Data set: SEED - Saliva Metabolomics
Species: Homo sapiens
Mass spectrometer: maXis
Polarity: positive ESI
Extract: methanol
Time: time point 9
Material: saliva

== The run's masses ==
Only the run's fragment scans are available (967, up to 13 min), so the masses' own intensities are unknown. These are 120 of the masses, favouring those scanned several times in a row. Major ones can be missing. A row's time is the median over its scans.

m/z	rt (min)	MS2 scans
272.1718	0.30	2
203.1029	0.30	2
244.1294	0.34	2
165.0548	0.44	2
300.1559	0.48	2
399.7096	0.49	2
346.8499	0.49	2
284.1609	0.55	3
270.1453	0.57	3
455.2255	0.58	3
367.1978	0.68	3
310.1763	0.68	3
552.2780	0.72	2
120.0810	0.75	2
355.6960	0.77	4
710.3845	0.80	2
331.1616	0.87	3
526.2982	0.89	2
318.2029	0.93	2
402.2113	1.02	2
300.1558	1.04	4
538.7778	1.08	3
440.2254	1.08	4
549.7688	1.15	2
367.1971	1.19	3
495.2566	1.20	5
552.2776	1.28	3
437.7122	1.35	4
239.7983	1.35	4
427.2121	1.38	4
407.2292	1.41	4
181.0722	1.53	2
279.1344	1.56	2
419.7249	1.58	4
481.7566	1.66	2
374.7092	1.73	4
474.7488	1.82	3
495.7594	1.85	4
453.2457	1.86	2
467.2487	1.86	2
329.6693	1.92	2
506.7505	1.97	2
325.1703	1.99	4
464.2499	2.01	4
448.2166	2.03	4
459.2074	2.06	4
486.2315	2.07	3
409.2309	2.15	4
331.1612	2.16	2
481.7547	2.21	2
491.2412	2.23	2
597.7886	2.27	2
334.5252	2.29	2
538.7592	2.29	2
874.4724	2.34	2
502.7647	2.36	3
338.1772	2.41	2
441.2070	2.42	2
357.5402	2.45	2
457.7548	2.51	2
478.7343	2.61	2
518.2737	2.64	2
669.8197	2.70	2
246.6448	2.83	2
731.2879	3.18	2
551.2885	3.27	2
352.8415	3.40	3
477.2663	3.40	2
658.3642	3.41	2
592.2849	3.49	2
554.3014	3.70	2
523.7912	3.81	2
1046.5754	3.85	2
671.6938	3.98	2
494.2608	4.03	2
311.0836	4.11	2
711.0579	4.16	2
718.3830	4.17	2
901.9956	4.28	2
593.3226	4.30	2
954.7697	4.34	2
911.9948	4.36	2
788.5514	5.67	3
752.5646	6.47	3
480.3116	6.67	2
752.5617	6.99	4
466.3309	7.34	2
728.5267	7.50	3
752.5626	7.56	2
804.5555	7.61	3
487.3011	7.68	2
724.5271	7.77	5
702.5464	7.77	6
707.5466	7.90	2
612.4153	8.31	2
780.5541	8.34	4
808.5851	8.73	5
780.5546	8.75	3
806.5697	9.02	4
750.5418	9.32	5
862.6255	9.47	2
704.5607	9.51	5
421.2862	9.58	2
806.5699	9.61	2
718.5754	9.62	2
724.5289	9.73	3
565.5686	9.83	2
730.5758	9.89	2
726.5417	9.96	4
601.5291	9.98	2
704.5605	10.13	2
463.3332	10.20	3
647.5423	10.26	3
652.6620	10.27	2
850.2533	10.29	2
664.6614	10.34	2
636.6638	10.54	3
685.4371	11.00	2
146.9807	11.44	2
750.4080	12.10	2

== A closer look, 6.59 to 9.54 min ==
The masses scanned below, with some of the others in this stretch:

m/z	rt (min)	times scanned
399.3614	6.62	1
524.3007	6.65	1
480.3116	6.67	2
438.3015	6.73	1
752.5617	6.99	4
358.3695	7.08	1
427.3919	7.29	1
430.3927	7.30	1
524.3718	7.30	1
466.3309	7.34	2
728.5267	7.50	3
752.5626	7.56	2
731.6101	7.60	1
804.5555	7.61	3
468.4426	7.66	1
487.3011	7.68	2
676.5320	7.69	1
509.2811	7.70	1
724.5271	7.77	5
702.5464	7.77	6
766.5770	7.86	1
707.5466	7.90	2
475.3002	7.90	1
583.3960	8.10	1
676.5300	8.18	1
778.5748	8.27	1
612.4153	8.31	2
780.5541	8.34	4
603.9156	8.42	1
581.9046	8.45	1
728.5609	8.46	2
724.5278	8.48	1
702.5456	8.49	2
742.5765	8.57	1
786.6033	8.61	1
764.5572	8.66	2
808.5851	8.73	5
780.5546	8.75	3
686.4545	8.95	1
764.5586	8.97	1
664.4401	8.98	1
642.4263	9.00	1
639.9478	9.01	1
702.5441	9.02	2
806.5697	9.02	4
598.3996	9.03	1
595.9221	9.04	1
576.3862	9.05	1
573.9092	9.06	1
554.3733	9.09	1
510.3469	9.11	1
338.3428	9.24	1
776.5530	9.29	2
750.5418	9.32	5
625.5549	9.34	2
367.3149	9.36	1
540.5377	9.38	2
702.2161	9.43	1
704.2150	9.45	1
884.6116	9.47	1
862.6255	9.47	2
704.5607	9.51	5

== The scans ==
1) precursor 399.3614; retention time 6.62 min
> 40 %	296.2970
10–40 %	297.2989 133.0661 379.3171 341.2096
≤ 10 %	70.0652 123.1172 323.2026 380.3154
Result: [M+H]+ of C23H46N2O3; probably pendecamaine, CCCCCCCCCCCCCCCC(=O)NCCC[N+](C)(C)CC(=O)[O-] or a near isomer. Class: Carboxylic acids and derivatives.
Peak formulas, by exact mass:
  m/z 133.0661 C9H9O+
  m/z 296.2970 C19H38NO+

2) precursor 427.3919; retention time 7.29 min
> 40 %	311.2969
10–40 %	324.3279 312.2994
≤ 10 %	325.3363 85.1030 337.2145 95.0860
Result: [M+H]+ of C25H50N2O3; a weak lead is carboxymethyl-dimethyl-[3-(octadecanoylamino)propyl]azanium, CCCCCCCCCCCCCCCCCC(=O)NCCC[N+](C)(C)CC(=O)[O-] or something close to it.
Peak formulas, by exact mass:
  m/z 311.2969 C20H39O2+
  m/z 324.3279 C21H42NO+

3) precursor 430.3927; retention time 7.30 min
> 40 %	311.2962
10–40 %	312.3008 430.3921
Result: [M]+ of C25H52NO4; a weak lead is bis(2-hydroxyethyl)-methyl-(2-octadecanoyloxyethyl)azanium, CCCCCCCCCCCCCCCCCC(=O)OCC[N+](C)(CCO)CCO or something close to it.
Peak formulas, by exact mass:
  m/z 311.2962 C20H39O2+
  m/z 430.3921 C25H52NO4+ precursor

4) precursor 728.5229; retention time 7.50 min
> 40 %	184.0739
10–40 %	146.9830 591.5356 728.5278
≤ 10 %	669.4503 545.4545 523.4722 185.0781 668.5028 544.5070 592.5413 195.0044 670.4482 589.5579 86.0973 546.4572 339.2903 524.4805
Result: C40H75NO8P+; most likely C40H74NO8P as [M+H]+. No structure assigned.
Peak formulas, by exact mass:
  m/z 184.0739 C5H15NO4P+
  m/z 523.4722 C33H63O4+
  m/z 591.5356 C38H71O4+
  m/z 669.4503 C37H66O8P+ (loss of C3H9N)
  m/z 728.5278 C40H75NO8P+ precursor

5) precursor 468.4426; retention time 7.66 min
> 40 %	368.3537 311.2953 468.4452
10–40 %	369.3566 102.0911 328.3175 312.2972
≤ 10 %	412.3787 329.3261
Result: [M+H]+ of C29H57NO3; a weak lead is CCCCCCCCCCCCCCCCCC(=O)OCCN1C(C)(C)CC(O)CC1(C)C or something close to it.
Peak formulas, by exact mass:
  m/z 102.0911 C5H12NO+
  m/z 311.2953 C20H39O2+
  m/z 368.3537 C23H46NO2+
  m/z 412.3787 C25H50NO3+ (loss of C4H8)
  m/z 468.4452 C29H58NO3+ precursor

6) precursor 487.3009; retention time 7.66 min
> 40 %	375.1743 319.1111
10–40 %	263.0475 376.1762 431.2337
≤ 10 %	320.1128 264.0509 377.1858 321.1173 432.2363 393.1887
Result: Tentatively CC(C)(C)c1cc2c(c(C(C)(C)C)c1)OP(=O)(O)Oc1c(cc(C(C)(C)C)cc1C(C)(C)C)C2 (C29H43O4P, [M+H]+). Class: Organic phosphoric acids and derivatives.
Peak formulas, by exact mass:
  m/z 263.0475 C13H12O4P+
  m/z 319.1111 C17H20O4P+
  m/z 375.1743 C21H28O4P+
  m/z 431.2337 C25H36O4P+ (loss of C4H8)
Chance of each structure for C29H43O4P [M+H]+:
  CC(C)(C)c1cc2c(c(C(C)(C)C)c1)OP(=O)(O)Oc1c(cc(C(C)(C)C)cc1C(C)(C)C)C2 58%
  not listed 42%

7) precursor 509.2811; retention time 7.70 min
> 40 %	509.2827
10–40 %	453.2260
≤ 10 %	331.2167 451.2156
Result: Elutes with scan 6, and together they fit one molecule, C29H43O4P, as [M+H]+ there and [M+Na]+ here. That would make the ion C29H43NaO4P+.

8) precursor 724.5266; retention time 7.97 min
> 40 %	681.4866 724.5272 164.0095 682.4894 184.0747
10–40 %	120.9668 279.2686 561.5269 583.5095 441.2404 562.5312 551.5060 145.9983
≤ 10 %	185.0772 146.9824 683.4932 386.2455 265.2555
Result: Tentative composition C39H76NNaO7P+. This scan alone may not settle the call.
Peak formulas, by exact mass:
  m/z 145.9983 C2H6NNaO3P+
  m/z 146.9824 C2H5NaO4P+
  m/z 164.0095 C2H8NNaO4P+
  m/z 265.2555 C18H33O+
  m/z 441.2404 C21H39NaO6P+
  m/z 583.5095 C37H68NaO3+
  m/z 681.4866 C37H71NaO7P+ (loss of C2H5N)
  m/z 724.5272 C39H76NNaO7P+ precursor

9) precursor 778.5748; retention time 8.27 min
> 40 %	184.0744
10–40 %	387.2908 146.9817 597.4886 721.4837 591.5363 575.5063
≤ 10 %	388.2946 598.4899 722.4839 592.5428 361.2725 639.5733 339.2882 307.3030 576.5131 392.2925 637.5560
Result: Tentative composition C45H81NO7P+.
Peak formulas, by exact mass:
  m/z 184.0744 C5H15NO4P+
  m/z 339.2882 C21H39O3+
  m/z 361.2725 C23H37O3+
  m/z 387.2908 C25H39O3+
  m/z 575.5063 C37H67O4+
  m/z 591.5363 C38H71O4+
  m/z 639.5733 C43H75O3+

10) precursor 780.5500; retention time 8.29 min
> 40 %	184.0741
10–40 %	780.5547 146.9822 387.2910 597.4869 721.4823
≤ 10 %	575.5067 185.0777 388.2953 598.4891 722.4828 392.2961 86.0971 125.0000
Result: Tentative composition C42H80NNaO8P+. Class: Glycerophospholipids.
Peak formulas, by exact mass:
  m/z 146.9822 C2H5NaO4P+
  m/z 721.4823 C39H71NaO8P+ (loss of C3H9N)
  m/z 780.5547 C42H80NNaO8P+ precursor

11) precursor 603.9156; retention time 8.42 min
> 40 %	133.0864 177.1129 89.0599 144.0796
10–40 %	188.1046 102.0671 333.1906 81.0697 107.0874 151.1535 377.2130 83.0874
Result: Fragments with one fitting formula: 89.0599 C4H9O2+, 81.0697 C6H9+. Possible markers: 89.0599 (polyethylene glycol unit).

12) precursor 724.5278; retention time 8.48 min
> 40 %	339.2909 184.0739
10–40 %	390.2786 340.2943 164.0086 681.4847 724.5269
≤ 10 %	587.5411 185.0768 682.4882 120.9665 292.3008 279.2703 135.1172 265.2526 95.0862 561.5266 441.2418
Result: Tentative composition C39H76NNaO7P+. Class: Glycerophospholipids.
Peak formulas, by exact mass:
  m/z 135.1172 C10H15+
  m/z 164.0086 C2H8NNaO4P+
  m/z 279.2703 C19H35O+
  m/z 587.5411 C37H72NaO3+
  m/z 681.4847 C37H71NaO7P+ (loss of C2H5N)
  m/z 724.5269 C39H76NNaO7P+ precursor

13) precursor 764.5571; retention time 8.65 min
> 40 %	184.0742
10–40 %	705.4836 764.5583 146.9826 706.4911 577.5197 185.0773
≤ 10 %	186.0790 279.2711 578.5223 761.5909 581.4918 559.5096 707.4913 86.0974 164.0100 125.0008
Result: Tentative composition C42H80NNaO7P+.
Peak formulas, by exact mass:
  m/z 146.9826 C2H5NaO4P+
  m/z 279.2711 C19H35O+
  m/z 705.4836 C39H71NaO7P+ (loss of C3H9N)
  m/z 706.4911 C39H72NaO7P+•
  m/z 764.5583 C42H80NNaO7P+ precursor

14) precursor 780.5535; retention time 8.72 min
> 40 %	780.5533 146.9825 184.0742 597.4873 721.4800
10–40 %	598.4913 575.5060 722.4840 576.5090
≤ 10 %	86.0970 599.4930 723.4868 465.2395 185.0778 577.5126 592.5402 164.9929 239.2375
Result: Tentatively the lipid PC 34:2 (C42H80NO8P, [M+Na]+).
Peak formulas, by exact mass:
  m/z 86.0970 C5H12N+
  m/z 146.9825 C2H5NaO4P+
  m/z 465.2395 C23H39NaO6P+
  m/z 721.4800 C39H71NaO8P+ (loss of C3H9N)
  m/z 780.5533 C42H80NNaO8P+ precursor

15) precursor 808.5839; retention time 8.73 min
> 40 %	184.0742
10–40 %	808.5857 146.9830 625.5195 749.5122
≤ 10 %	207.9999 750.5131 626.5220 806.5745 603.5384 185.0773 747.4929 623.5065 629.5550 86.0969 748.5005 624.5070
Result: Tentative composition C44H84NNaO8P+. This scan alone may not settle the call.
Peak formulas, by exact mass:
  m/z 146.9830 C2H5NaO4P+
  m/z 749.5122 C41H75NaO8P+ (loss of C3H9N)
  m/z 750.5131 C40H74NNaO8P+ (loss of C4H10)
  m/z 808.5857 C44H84NNaO8P+ precursor

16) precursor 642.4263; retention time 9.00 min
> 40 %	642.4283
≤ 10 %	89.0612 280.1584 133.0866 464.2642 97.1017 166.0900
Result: Tentative composition C31H64NO10S+.
Peak formulas, by exact mass:
  m/z 89.0612 C4H9O2+
  m/z 97.1017 C7H13+
  m/z 133.0866 C6H13O3+
  m/z 166.0900 C6H16NO2S+
  m/z 280.1584 C12H26NO4S+
  m/z 642.4283 C31H64NO10S+ precursor

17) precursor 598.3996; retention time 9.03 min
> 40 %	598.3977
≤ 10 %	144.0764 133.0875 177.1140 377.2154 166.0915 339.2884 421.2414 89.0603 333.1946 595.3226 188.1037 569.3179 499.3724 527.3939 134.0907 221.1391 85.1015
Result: Fragments with one fitting formula: 144.0764 C5H10N3O2+, 89.0603 C4H9O2+, 85.1015 C6H13+. Possible markers: 89.0603 (polyethylene glycol unit).

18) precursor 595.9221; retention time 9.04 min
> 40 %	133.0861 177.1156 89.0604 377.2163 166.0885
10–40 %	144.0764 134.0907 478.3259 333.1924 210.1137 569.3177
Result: Fragments with one fitting formula: 144.0764 C5H10N3O2+, 89.0604 C4H9O2+. Possible markers: 89.0604 (polyethylene glycol unit).

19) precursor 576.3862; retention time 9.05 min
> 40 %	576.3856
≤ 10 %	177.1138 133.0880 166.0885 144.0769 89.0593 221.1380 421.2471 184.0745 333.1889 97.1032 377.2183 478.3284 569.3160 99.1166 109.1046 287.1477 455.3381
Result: Fragments with one fitting formula: 99.1166 C7H15+, 89.0593 C4H9O2+. Possible markers: 89.0593 (polyethylene glycol unit).

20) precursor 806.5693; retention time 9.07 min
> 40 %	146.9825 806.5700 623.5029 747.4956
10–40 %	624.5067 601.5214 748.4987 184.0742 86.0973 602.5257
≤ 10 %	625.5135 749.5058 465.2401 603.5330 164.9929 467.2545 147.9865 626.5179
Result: Tentative composition C44H82NNaO8P+.
Peak formulas, by exact mass:
  m/z 86.0973 C5H12N+
  m/z 146.9825 C2H5NaO4P+
  m/z 747.4956 C41H73NaO8P+ (loss of C3H9N)
  m/z 806.5700 C44H82NNaO8P+ precursor

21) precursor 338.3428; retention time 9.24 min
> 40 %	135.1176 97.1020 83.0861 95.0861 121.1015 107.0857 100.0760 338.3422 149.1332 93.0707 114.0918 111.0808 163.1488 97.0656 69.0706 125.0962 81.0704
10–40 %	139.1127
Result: C22H44NO+; most likely C22H43NO as [M+H]+. No structure assigned. Class: Fatty Acyls.
Peak formulas, by exact mass:
  m/z 69.0706 C5H9+
  m/z 81.0704 C6H9+
  m/z 83.0861 C6H11+
  m/z 93.0707 C7H9+
  m/z 95.0861 C7H11+
  m/z 97.0656 C6H9O+
  m/z 97.1020 C7H13+
  m/z 100.0760 C5H10NO+
  m/z 107.0857 C8H11+
  m/z 111.0808 C7H11O+
  m/z 114.0918 C6H12NO+
  m/z 121.1015 C9H13+
  m/z 125.0962 C8H13O+
  m/z 135.1176 C10H15+
  m/z 139.1127 C9H15O+
  m/z 149.1332 C11H17+
  m/z 163.1488 C12H19+
  m/z 338.3422 C22H44NO+ precursor

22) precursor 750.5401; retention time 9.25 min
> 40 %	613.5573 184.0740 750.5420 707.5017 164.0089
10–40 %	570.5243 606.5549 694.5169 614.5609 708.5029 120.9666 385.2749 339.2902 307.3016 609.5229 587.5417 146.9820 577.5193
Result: Precursor loses C2H8NO4P to 609.5229.

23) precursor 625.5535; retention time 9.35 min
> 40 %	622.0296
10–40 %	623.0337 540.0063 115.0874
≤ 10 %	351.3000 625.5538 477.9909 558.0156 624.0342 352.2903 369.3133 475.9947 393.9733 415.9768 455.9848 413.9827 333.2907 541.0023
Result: Ion formula C37H73N2O5+; adduct and structure open. Some main peaks are unassigned, so the spectrum may be mixed.

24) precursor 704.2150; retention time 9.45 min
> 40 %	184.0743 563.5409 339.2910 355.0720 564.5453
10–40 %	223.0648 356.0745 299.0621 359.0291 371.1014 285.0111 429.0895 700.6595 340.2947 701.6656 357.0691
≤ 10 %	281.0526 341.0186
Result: Reads as siloxane background ion.

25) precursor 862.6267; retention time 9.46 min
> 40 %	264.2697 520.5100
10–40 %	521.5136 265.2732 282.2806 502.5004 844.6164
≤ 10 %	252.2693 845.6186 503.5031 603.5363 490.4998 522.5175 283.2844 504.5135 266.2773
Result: Hex2Cer 18:1;O2/16:0, C46H87NO13, [M+H]+ (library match). Class: dihexosylceramide.
Peak formulas, by exact mass:
  m/z 252.2693 C17H34N+
  m/z 264.2697 C18H34N+
  m/z 282.2806 C18H36NO+
  m/z 490.4998 C33H64NO+
  m/z 502.5004 C34H64NO+
  m/z 504.5135 C34H66NO+
  m/z 520.5100 C34H66NO2+
  m/z 844.6164 C46H86NO12+ (loss of H2O)

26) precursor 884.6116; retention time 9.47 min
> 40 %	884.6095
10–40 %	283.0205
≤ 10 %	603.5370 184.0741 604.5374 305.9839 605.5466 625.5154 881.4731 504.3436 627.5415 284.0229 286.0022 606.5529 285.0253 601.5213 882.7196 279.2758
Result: Comes out with scan 25, and together they fit one molecule, C46H87NO13, as [M+H]+ there and [M+Na]+ here. Probably Hex2Cer 34:1;O2, C46H87NO13, as [M+Na]+. This scan alone may not settle the call.
Peak formulas, by exact mass:
  m/z 605.5466 C37H74NaO4+
  m/z 625.5154 C39H70NaO4+
  m/z 884.6095 C46H87NNaO13+ precursor

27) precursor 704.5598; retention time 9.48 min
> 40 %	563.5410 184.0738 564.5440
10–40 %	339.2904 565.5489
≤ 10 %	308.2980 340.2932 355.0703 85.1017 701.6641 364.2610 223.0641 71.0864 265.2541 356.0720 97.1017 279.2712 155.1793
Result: Ion formula C39H79NO7P+; adduct and structure open. Class: Glycerophospholipids.
Peak formulas, by exact mass:
  m/z 71.0864 C5H11+
  m/z 85.1017 C6H13+
  m/z 97.1017 C7H13+
  m/z 184.0738 C5H15NO4P+
  m/z 265.2541 C18H33O+
  m/z 308.2980 C20H38NO+
  m/z 339.2904 C21H39O3+
  m/z 364.2610 C18H39NO4P+
  m/z 563.5410 C37H71O3+

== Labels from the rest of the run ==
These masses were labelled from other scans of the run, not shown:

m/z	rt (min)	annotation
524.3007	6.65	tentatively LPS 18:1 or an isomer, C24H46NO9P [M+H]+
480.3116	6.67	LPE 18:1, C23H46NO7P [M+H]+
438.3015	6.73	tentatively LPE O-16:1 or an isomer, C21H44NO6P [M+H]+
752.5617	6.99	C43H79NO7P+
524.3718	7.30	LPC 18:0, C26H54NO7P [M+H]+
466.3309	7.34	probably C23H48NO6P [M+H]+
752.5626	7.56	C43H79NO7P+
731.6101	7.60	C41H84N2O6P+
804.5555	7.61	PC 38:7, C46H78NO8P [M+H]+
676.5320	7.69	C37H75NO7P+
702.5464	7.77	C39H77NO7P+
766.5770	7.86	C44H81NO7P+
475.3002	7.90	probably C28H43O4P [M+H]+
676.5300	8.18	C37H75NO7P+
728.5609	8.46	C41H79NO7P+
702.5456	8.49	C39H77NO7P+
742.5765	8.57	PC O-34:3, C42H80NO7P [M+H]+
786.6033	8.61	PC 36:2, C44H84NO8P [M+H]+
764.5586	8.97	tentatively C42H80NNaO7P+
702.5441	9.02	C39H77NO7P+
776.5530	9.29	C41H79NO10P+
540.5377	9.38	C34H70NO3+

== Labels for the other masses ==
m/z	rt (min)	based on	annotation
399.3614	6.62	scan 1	likely pendecamaine or an isomer, C23H46N2O3 [M+H]+, usually a lab contaminant
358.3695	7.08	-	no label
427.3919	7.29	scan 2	tentatively carboxymethyl-dimethyl-[3-(octadecanoylamino)propyl]azanium or an isomer, C25H50N2O3 [M+H]+, usually a lab contaminant
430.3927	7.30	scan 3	tentatively bis(2-hydroxyethyl)-methyl-(2-octadecanoyloxyethyl)azanium or an isomer, C25H52NO4 [M]+, usually a lab contaminant
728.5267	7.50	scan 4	probably C40H74NO8P [M+H]+
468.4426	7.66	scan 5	tentatively CCCCCCCCCCCCCCCCCC(=O)OCCN1C(C)(C)CC(O)CC1(C)C or an isomer, C29H57NO3 [M+H]+, usually a lab contaminant
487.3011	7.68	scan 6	tentatively CC(C)(C)c1cc2c(c(C(C)(C)C)c1)OP(=O)(O)Oc1c(cc(C(C)(C)C)cc1C(C)(C)C)C2, C29H43O4P [M+H]+, usually a lab contaminant
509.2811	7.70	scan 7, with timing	probably [M+Na]+ of the molecule that gives 487.3011 (C29H43O4P), usually a lab contaminant
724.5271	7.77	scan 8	tentatively C39H76NNaO7P+
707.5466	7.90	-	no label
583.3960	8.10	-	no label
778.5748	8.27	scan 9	tentatively C45H81NO7P+
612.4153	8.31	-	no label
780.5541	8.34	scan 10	tentatively C42H80NNaO8P+
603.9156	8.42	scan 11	no label
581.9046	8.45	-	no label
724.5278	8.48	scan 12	tentatively C39H76NNaO7P+
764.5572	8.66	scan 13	tentatively C42H80NNaO7P+
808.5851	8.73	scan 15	tentatively C44H84NNaO8P+
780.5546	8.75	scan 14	tentatively PC 34:2, C42H80NO8P [M+Na]+
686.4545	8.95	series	likely an ethoxylated polymer, one of a series with steps of C2H4O
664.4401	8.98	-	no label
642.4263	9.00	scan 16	tentatively C31H64NO10S+, in a PEG-type series, so probably a contaminant
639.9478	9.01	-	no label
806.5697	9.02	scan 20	tentatively C44H82NNaO8P+
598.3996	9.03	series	likely an ethoxylated polymer, one of a series with steps of C2H4O
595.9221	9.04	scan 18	no label
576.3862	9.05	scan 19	no label
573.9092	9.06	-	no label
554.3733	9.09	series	likely an ethoxylated polymer, one of a series with steps of C2H4O
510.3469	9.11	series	likely an ethoxylated polymer, one of a series with steps of C2H4O
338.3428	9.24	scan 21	probably C22H43NO [M+H]+
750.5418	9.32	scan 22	no label
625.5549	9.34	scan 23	probably C37H73N2O5+ (the spectrum may be mixed)
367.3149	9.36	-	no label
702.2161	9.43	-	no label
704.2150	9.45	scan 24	probably a siloxane background ion
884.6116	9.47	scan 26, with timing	probably [M+Na]+ of the molecule that gives 862.6255 (putatively Hex2Cer 18:1;O2/16:0)
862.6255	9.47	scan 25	putatively Hex2Cer 18:1;O2/16:0, C46H87NO13 [M+H]+
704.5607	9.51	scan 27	C39H79NO7P+

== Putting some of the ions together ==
- At 7.68 min, 2 masses probably come from one molecule, tentatively CC(C)(C)c1cc2c(c(C(C)(C)C)c1)OP(=O)(O)Oc1c(cc(C(C)(C)C)cc1C(C)(C)C)C2 (C29H43O4P), usually a lab contaminant: 487.3011 [M+H]+ and 509.2811 [M+Na]+.
- At 9.47 min, 2 masses probably come from one molecule, putatively Hex2Cer 18:1;O2/16:0 (C46H87NO13): 862.6255 [M+H]+ and 884.6116 [M+Na]+.